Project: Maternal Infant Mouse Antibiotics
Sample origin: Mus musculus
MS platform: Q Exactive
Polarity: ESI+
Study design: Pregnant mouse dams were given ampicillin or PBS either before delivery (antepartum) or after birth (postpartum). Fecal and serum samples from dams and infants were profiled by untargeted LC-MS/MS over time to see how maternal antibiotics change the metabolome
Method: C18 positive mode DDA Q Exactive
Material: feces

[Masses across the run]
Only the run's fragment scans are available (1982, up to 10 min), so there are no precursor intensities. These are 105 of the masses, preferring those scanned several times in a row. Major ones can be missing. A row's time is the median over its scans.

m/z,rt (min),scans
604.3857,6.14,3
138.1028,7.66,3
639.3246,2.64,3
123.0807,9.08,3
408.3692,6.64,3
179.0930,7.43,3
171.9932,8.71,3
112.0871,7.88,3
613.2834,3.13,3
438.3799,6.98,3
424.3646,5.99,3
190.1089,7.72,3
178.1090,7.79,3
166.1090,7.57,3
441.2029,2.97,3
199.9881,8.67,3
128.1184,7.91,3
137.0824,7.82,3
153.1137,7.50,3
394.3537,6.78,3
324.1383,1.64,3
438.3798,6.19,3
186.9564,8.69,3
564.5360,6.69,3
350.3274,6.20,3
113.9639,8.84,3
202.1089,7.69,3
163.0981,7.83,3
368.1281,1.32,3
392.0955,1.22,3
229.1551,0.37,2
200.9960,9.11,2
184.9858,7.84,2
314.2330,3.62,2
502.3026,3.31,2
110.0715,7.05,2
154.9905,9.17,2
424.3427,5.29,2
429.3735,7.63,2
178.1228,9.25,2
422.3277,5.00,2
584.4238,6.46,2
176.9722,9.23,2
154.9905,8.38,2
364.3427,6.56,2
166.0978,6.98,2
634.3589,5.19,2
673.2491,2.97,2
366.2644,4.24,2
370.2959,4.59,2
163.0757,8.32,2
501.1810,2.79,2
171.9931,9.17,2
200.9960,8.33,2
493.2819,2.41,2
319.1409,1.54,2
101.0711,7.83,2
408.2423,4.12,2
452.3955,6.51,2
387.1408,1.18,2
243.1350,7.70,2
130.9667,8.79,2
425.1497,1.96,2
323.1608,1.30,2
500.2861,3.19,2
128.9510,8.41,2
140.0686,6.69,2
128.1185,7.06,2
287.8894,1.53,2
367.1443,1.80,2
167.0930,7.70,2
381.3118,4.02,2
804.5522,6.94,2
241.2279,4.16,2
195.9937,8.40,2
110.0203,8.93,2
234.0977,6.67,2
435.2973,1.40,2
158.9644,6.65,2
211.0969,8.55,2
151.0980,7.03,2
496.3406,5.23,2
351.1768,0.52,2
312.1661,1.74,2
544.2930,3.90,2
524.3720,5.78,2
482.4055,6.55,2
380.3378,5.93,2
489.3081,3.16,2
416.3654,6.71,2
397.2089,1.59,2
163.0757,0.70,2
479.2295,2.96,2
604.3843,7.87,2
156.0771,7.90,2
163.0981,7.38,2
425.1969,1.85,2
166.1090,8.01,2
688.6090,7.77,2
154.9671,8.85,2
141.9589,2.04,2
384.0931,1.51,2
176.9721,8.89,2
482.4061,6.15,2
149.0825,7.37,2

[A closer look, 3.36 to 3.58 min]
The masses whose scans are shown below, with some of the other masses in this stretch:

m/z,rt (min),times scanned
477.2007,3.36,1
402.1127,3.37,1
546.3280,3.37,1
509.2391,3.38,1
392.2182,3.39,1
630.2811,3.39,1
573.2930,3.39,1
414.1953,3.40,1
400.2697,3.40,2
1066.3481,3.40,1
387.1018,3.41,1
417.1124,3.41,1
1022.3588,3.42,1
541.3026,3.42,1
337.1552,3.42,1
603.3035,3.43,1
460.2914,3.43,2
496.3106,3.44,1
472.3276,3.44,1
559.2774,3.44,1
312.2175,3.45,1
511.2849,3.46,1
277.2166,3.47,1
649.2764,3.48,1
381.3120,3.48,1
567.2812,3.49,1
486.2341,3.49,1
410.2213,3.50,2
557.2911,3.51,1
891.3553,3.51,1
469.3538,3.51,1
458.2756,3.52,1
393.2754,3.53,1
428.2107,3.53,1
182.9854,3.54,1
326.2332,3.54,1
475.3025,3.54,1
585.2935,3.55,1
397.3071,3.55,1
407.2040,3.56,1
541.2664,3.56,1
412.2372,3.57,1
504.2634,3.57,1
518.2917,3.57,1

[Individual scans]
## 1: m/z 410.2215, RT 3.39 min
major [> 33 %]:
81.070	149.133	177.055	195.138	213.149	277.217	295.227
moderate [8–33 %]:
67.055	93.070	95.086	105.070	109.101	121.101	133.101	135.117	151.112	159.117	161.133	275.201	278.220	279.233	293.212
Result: Small ions: 161.133 C12H17+, 159.117 C12H15+, 151.112 C10H15O+, 149.133 C11H17+, 135.117 C10H15+, 133.101 C10H13+, 121.101 C9H13+, 109.101 C8H13+, 105.070 C8H9+, 95.086 C7H11+, 93.070 C7H9+, 81.070 C6H9+, 67.055 C5H7+. No confident formula. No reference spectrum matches.

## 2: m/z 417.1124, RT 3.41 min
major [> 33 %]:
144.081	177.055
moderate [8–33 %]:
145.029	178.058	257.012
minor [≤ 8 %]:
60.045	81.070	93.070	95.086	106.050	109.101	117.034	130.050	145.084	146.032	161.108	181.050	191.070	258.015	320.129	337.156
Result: C20H21N2O6S+; most likely C20H20N2O6S as [M+H]+. No structure assigned.
Peak formulas, by exact mass: m/z 257.012 C10H9O6S+ (loss of C10H12N2); m/z 177.055 C10H9O3+; m/z 145.029 C9H5O2+; m/z 144.081 C10H10N+; m/z 106.050 C3H8NO3+
Structure candidates for C20H20N2O6S [M+H]+, most likely first: COc1cc(C=CC(=O)NCCc2c[nH]c3ccccc23)ccc1OS(=O)(=O)O (in silico) 22%; none of these 78%

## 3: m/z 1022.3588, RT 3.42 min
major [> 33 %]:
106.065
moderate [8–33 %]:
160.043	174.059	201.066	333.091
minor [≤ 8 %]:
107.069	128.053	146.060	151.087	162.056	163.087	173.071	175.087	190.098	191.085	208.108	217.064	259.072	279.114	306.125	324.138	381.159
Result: [M+H]+ of C47H59N9O11S3; a weak lead is CC1(C)SC(CNC(=O)C(NC(=O)C(NC(=O)C(NC(=O)C(NC(=O)C(N)c2ccccc2)C2NC(C(=O)O)C(C)(C)S2)c2ccccc2)C2NC(C(=O)O)C(C)(C)S2)c2ccccc2)NC1C(=O)O or something close to it.
Peak formulas, by exact mass: m/z 174.059 C7H12NO2S+; m/z 173.071 C10H9N2O+; m/z 163.087 C9H11N2O+; m/z 160.043 C6H10NO2S+; m/z 146.060 C9H8NO+; m/z 106.065 C7H8N+

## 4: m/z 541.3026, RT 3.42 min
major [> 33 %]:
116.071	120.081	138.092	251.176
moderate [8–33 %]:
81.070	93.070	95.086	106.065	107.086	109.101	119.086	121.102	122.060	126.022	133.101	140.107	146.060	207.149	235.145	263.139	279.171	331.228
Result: Small ions: 140.107 C8H14NO+, 138.092 C8H12NO+, 133.101 C10H13+, 122.060 C7H8NO+, 121.102 C9H13+, 120.081 C8H10N+, 119.086 C9H11+, 116.071 C5H10NO2+, 109.101 C8H13+, 107.086 C8H11+, 106.065 C7H8N+, 95.086 C7H11+, 93.070 C7H9+, 81.070 C6H9+. Formula candidates: C29H41N4O6+ 0.33. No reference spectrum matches.

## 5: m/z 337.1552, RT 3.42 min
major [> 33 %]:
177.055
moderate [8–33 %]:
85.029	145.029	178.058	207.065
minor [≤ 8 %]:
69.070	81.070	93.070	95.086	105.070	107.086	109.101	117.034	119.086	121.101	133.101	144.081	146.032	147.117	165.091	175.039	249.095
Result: Tentatively COc1cc(C=CC(=O)NCCc2c[nH]c3ccccc23)ccc1O (C20H20N2O3, [M+H]+).
Peak formulas, by exact mass: m/z 177.055 C10H9O3+ (loss of C10H12N2); m/z 175.039 C10H7O3+ (loss of C10H14N2); m/z 165.091 C10H13O2+ (loss of C10H8N2O); m/z 147.117 C11H15+ (loss of C9H6N2O3); m/z 145.029 C9H5O2+ (loss of C11H16N2O); m/z 85.029 C4H5O2+
Structure candidates for C20H20N2O3 [M+H]+, most likely first: COc1cc(C=CC(=O)NCCc2c[nH]c3ccccc23)ccc1O 61%; none of these 39%

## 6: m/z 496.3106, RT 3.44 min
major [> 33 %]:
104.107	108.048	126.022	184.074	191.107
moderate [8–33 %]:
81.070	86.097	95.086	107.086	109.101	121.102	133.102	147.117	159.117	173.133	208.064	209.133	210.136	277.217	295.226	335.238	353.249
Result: Formula candidates: C27H46NO5S+ 0.63. Under C27H46NO5S+: peaks explained: 353.249 C24H33O2+, 335.238 C24H31O+, 295.226 C18H31O3+, 277.217 C18H29O2+, 209.133 C16H17+, 208.064 C7H14NO4S+, 191.107 C12H15O2+, 173.133 C13H17+, 159.117 C12H15+, 147.117 C11H15+, 133.102 C10H13+, 126.022 C2H8NO3S+, 121.102 C9H13+, 109.101 C8H13+, 108.048 C3H10NOS+, 107.086 C8H11+, 104.107 C5H14NO+, 95.086 C7H11+, 86.097 C5H12N+, 81.070 C6H9+. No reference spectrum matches.

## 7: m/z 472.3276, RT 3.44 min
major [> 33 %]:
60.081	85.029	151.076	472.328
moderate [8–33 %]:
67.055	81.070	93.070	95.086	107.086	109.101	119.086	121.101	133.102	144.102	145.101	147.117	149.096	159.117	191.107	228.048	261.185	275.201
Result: C25H46NO7+; most likely C25H45NO7 as [M+H]+. No structure assigned. Class: Fatty Acyls.
Peak formulas, by exact mass: m/z 472.328 precursor; m/z 191.107 C12H15O2+; m/z 159.117 C12H15+; m/z 151.076 C9H11O2+; m/z 149.096 C10H13O+; m/z 147.117 C11H15+; m/z 145.101 C11H13+; m/z 144.102 C7H14NO2+; m/z 133.102 C10H13+; m/z 121.101 C9H13+; m/z 119.086 C9H11+; m/z 109.101 C8H13+; m/z 107.086 C8H11+; m/z 95.086 C7H11+; m/z 93.070 C7H9+; m/z 85.029 C4H5O2+; m/z 81.070 C6H9+; m/z 67.055 C5H7+; m/z 60.081 C3H10N+

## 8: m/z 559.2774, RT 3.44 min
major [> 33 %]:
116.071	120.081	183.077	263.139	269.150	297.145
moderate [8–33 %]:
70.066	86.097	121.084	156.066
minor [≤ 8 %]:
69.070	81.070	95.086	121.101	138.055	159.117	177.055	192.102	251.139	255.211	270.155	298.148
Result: Small ions: 156.066 C7H10NO3+, 138.055 C7H8NO2+, 121.101 C9H13+, 120.081 C8H10N+, 116.071 C5H10NO2+, 95.086 C7H11+, 86.097 C5H12N+, 81.070 C6H9+, 70.066 C4H8N+. Formula candidates: C28H39N4O8+ 0.27. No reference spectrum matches.

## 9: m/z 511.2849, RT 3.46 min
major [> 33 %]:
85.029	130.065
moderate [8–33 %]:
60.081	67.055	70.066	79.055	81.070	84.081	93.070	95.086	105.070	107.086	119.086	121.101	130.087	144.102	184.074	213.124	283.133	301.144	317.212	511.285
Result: Formula candidates: C26H43N2O6S+ 0.58. Under C26H43N2O6S+: assigned product ions: 317.212 C20H29O3+, 283.133 C10H23N2O5S+, 213.124 C10H17N2O3+, 144.102 C7H14NO2+, 130.087 C6H12NO2+, 130.065 C9H8N+, 121.101 C9H13+, 119.086 C9H11+, 107.086 C8H11+, 105.070 C8H9+, 95.086 C7H11+, 93.070 C7H9+, 85.029 C4H5O2+, 84.081 C5H10N+, 81.070 C6H9+, 79.055 C6H7+, 70.066 C4H8N+, 67.055 C5H7+, 60.081 C3H10N+. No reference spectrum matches.

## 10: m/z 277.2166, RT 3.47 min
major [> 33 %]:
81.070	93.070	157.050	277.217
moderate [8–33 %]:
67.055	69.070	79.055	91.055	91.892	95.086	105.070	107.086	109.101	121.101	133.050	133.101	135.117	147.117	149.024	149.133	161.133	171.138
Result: Composition C18H29O2+; not identified further.
Peak formulas, by exact mass: m/z 277.217 precursor; m/z 171.138 C10H19O2+ (loss of C8H10); m/z 161.133 C12H17+ (loss of C6H12O2); m/z 149.133 C11H17+ (loss of C7H12O2); m/z 147.117 C11H15+ (loss of C7H14O2); m/z 135.117 C10H15+ (loss of C8H14O2); m/z 133.101 C10H13+ (loss of C8H16O2); m/z 121.101 C9H13+ (loss of C9H16O2); m/z 109.101 C8H13+ (loss of C10H16O2); m/z 107.086 C8H11+ (loss of C10H18O2); m/z 105.070 C8H9+ (loss of C10H20O2); m/z 95.086 C7H11+ (loss of C11H18O2); m/z 93.070 C7H9+ (loss of C11H20O2); m/z 91.055 C7H7+ (loss of C11H22O2); m/z 81.070 C6H9+ (loss of C12H20O2); m/z 79.055 C6H7+ (loss of C12H22O2); m/z 69.070 C5H9+; m/z 67.055 C5H7+

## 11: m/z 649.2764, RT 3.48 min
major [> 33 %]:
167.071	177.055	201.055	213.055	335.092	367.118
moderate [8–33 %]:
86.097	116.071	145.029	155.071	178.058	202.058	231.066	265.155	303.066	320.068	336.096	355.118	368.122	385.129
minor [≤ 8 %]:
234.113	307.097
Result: C35H41N2O10+; most likely C35H40N2O10 as [M+H]+. No structure assigned.
Peak formulas, by exact mass: m/z 385.129 C21H21O7+; m/z 367.118 C21H19O6+; m/z 355.118 C20H19O6+; m/z 335.092 C20H15O5+; m/z 320.068 C19H12O5+•; m/z 307.097 C19H15O4+; m/z 303.066 C19H11O4+; m/z 265.155 C14H21N2O3+; m/z 234.113 C13H16NO3+; m/z 231.066 C13H11O4+; m/z 213.055 C13H9O3+; m/z 201.055 C12H9O3+; m/z 177.055 C10H9O3+; m/z 167.071 C9H11O3+; m/z 155.071 C8H11O3+; m/z 145.029 C9H5O2+; m/z 116.071 C5H10NO2+; m/z 86.097 C5H12N+
Structure candidates for C35H40N2O10 [M+H]+, most likely first: COc1cc(C=CC(=O)NCCCCNC(=O)C=Cc2cc(OC)c3c(c2)C(CO)C(c2cc(OC)c(O)c(OC)c2)O3)ccc1O (in silico) 10%; none of these 90%

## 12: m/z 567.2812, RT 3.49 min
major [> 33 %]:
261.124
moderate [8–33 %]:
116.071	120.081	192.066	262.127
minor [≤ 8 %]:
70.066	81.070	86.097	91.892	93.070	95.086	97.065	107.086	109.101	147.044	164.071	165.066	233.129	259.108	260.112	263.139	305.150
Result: Best ion formula, uncertain: C30H39N4O7+.
Peak formulas, by exact mass: m/z 261.124 C14H17N2O3+; m/z 259.108 C14H15N2O3+; m/z 192.066 C10H10NO3+; m/z 120.081 C8H10N+; m/z 116.071 C5H10NO2+; m/z 70.066 C4H8N+

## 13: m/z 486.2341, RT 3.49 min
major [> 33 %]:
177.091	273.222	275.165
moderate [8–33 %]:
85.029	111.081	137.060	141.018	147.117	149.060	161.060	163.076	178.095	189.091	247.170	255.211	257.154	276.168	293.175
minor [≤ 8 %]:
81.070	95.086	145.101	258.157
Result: C23H36NO10+; most likely C23H32O10 as [M+NH4]+. No structure assigned.
Peak formulas, by exact mass: m/z 293.175 C17H25O4+ (loss of C6H11NO6); m/z 275.165 C17H23O3+; m/z 273.222 C19H29O+; m/z 257.154 C17H21O2+; m/z 255.211 C19H27+; m/z 247.170 C16H23O2+; m/z 189.091 C12H13O2+; m/z 177.091 C11H13O2+; m/z 163.076 C10H11O2+; m/z 161.060 C10H9O2+; m/z 149.060 C9H9O2+; m/z 147.117 C11H15+; m/z 145.101 C11H13+; m/z 141.018 C6H5O4+; m/z 137.060 C8H9O2+; m/z 111.081 C7H11O+; m/z 95.086 C7H11+; m/z 85.029 C4H5O2+; m/z 81.070 C6H9+

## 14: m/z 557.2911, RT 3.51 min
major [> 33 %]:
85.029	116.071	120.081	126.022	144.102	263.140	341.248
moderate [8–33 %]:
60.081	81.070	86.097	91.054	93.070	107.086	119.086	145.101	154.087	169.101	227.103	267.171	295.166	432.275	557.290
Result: Best ion formula, uncertain: C27H45N2O8S+.
Peak formulas, by exact mass: m/z 557.290 precursor; m/z 432.275 C25H38NO5+ (loss of C2H7NO3S); m/z 341.248 C23H33O2+; m/z 295.166 C15H23N2O4+; m/z 267.171 C14H23N2O3+; m/z 263.140 C14H19N2O3+; m/z 227.103 C10H15N2O4+; m/z 169.101 C13H13+; m/z 154.087 C8H12NO2+; m/z 145.101 C11H13+; m/z 144.102 C7H14NO2+; m/z 126.022 C2H8NO3S+; m/z 120.081 C8H10N+; m/z 119.086 C9H11+; m/z 116.071 C5H10NO2+; m/z 107.086 C8H11+; m/z 93.070 C7H9+; m/z 91.054 C7H7+; m/z 86.097 C5H12N+; m/z 85.029 C4H5O2+; m/z 81.070 C6H9+; m/z 60.081 C3H10N+
Structure candidates for C27H44N2O8S [M+H]+, most likely first: C[N+](C)(C)CC(CC(=O)[O-])OC(=O)CCCCC=CCC=CCC=CCC=CCC(=O)NCCS(=O)(=O)O (in silico) 12%; none of these 88%

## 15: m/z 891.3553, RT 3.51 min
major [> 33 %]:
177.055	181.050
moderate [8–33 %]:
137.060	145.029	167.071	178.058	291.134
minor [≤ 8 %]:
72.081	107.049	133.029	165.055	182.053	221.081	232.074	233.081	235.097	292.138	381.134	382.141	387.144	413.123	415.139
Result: Small ions: 167.071 C9H11O3+, 137.060 C8H9O2+. No confident formula. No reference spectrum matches.

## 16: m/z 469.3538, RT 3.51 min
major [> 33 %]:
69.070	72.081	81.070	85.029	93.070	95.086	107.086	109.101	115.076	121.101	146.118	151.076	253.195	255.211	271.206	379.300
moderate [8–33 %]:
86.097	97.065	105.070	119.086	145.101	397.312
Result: Small ions: 151.076 C9H11O2+, 146.118 C7H16NO2+, 145.101 C11H13+, 121.101 C9H13+, 119.086 C9H11+, 115.076 C6H11O2+, 109.101 C8H13+, 107.086 C8H11+, 105.070 C8H9+, 97.065 C6H9O+, 95.086 C7H11+, 93.070 C7H9+, 86.097 C5H12N+, 85.029 C4H5O2+, 81.070 C6H9+, 72.081 C4H10N+, 69.070 C5H9+. Formula candidates: C28H45N4O2+ 0.22. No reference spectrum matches.

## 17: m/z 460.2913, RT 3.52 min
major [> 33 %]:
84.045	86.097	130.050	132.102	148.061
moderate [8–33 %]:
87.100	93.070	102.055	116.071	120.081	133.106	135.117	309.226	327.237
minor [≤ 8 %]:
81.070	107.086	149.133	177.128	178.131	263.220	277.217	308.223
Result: Best ion formula, uncertain: C23H42NO8+.
Peak formulas, by exact mass: m/z 308.223 C18H30NO3+ (loss of C5H12O5); m/z 277.217 C18H29O2+ (loss of C5H13NO6); m/z 177.128 C12H17O+; m/z 149.133 C11H17+; m/z 148.061 C5H10NO4+; m/z 135.117 C10H15+; m/z 132.102 C6H14NO2+; m/z 130.050 C5H8NO3+; m/z 120.081 C8H10N+; m/z 116.071 C5H10NO2+; m/z 107.086 C8H11+; m/z 102.055 C4H8NO2+; m/z 93.070 C7H9+; m/z 86.097 C5H12N+; m/z 84.045 C4H6NO+; m/z 81.070 C6H9+

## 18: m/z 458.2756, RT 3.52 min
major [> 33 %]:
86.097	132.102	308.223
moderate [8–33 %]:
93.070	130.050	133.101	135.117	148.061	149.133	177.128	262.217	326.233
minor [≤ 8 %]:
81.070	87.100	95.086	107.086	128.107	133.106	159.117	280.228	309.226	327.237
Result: Composition C23H40NO8+; not identified further. Class: Carboxylic acids and derivatives.
Peak formulas, by exact mass: m/z 326.233 C18H32NO4+ (loss of C5H8O4); m/z 308.223 C18H30NO3+ (loss of C5H10O5); m/z 280.228 C17H30NO2+ (loss of C6H10O6); m/z 262.217 C17H28NO+ (loss of C6H12O7); m/z 177.128 C12H17O+; m/z 159.117 C12H15+; m/z 149.133 C11H17+; m/z 148.061 C5H10NO4+; m/z 135.117 C10H15+; m/z 133.101 C10H13+; m/z 132.102 C6H14NO2+; m/z 130.050 C5H8NO3+; m/z 128.107 C7H14NO+; m/z 107.086 C8H11+; m/z 95.086 C7H11+; m/z 93.070 C7H9+; m/z 86.097 C5H12N+; m/z 81.070 C6H9+

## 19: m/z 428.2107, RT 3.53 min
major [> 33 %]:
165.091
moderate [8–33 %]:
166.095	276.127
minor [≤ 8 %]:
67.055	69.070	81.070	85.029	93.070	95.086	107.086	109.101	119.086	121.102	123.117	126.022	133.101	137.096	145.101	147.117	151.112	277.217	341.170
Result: Composition C21H34NO6S+; not identified further. Class: Benzopyrans.
Peak formulas, by exact mass: m/z 276.127 C12H22NO4S+ (loss of C9H12O2); m/z 165.091 C10H13O2+; m/z 126.022 C2H8NO3S+; m/z 123.117 C9H15+; m/z 109.101 C8H13+; m/z 85.029 C4H5O2+; m/z 81.070 C6H9+

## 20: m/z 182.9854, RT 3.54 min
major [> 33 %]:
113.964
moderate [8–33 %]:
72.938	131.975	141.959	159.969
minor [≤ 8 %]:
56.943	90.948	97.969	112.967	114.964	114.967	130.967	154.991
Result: Reads as inorganic or metal-containing ion.

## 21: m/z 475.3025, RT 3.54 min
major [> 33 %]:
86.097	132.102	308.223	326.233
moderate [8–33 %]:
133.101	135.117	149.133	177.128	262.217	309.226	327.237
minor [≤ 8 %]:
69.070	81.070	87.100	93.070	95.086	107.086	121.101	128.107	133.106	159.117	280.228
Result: C23H43N2O8+; most likely C23H39NO8 as [M+NH4]+. No structure assigned. Class: Carboxylic acids and derivatives.
Peak formulas, by exact mass: m/z 326.233 C18H32NO4+ (loss of C5H11NO4); m/z 308.223 C18H30NO3+ (loss of C5H13NO5); m/z 280.228 C17H30NO2+ (loss of C6H13NO6); m/z 262.217 C17H28NO+; m/z 177.128 C12H17O+; m/z 159.117 C12H15+; m/z 149.133 C11H17+; m/z 135.117 C10H15+; m/z 133.101 C10H13+; m/z 132.102 C6H14NO2+; m/z 128.107 C7H14NO+; m/z 107.086 C8H11+; m/z 95.086 C7H11+; m/z 93.070 C7H9+; m/z 86.097 C5H12N+; m/z 81.070 C6H9+; m/z 69.070 C5H9+
Structure candidates for C23H39NO8 [M+NH4]+, most likely first: CCC=CCC1C(CC(=O)NC(C(=O)O)C(C)CC)CCC1OC1OCC(O)C(O)C1O (in silico) 10%; none of these 90%

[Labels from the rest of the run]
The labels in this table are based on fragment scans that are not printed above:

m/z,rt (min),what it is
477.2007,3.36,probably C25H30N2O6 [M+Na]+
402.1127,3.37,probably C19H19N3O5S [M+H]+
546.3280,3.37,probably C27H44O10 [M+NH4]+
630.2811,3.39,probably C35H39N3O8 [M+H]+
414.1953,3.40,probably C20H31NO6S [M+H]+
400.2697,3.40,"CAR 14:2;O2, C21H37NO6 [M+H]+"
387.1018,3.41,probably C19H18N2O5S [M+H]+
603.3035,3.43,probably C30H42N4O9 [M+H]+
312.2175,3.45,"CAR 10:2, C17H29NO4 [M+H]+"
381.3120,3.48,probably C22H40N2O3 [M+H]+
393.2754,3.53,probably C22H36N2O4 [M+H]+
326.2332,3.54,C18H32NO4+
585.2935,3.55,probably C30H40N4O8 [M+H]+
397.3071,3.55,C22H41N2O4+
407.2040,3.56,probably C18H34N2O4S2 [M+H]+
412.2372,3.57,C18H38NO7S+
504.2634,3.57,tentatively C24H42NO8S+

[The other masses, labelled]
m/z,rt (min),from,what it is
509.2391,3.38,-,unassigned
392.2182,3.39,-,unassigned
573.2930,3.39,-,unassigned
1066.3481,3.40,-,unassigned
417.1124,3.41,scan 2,probably C20H20N2O6S [M+H]+
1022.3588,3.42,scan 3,"tentatively CC1(C)SC(CNC(=O)C(NC(=O)C(NC(=O)C(NC(=O)C(NC(=O)C(N)c2ccccc2)C2NC(C(=O)O)C(C)(C)S2)c2ccccc2)C2NC(C(=O)O)C(C)(C)S2)c2ccccc2)NC1C(=O)O or an isomer, C47H59N9O11S3 [M+H]+"
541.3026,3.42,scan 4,unassigned
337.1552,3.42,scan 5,"tentatively COc1cc(C=CC(=O)NCCc2c[nH]c3ccccc23)ccc1O, C20H20N2O3 [M+H]+"
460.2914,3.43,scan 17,tentatively C23H42NO8+
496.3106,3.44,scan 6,unassigned
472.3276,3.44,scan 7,probably C25H45NO7 [M+H]+
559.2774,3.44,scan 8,unassigned
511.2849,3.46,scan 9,unassigned
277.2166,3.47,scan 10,C18H29O2+
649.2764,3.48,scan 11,probably C35H40N2O10 [M+H]+
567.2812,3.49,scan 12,tentatively C30H39N4O7+
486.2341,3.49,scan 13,probably C23H32O10 [M+NH4]+
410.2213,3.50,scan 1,unassigned
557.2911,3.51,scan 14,tentatively C27H45N2O8S+
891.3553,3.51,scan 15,unassigned
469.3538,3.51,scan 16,unassigned
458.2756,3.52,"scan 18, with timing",probably [M+H]+ of the molecule that gives 475.3025 (C23H39NO8)
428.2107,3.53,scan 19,C21H34NO6S+
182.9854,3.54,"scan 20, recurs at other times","probably an inorganic or metal-containing ion (perhaps background, or a peak's tail)"
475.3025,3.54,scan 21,probably C23H39NO8 [M+NH4]+
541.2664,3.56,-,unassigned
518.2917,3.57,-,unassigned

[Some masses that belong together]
- At 3.54 min, 2 masses probably come from one molecule, C23H39NO8: 475.3025 [M+NH4]+ and 458.2756 [M+H]+.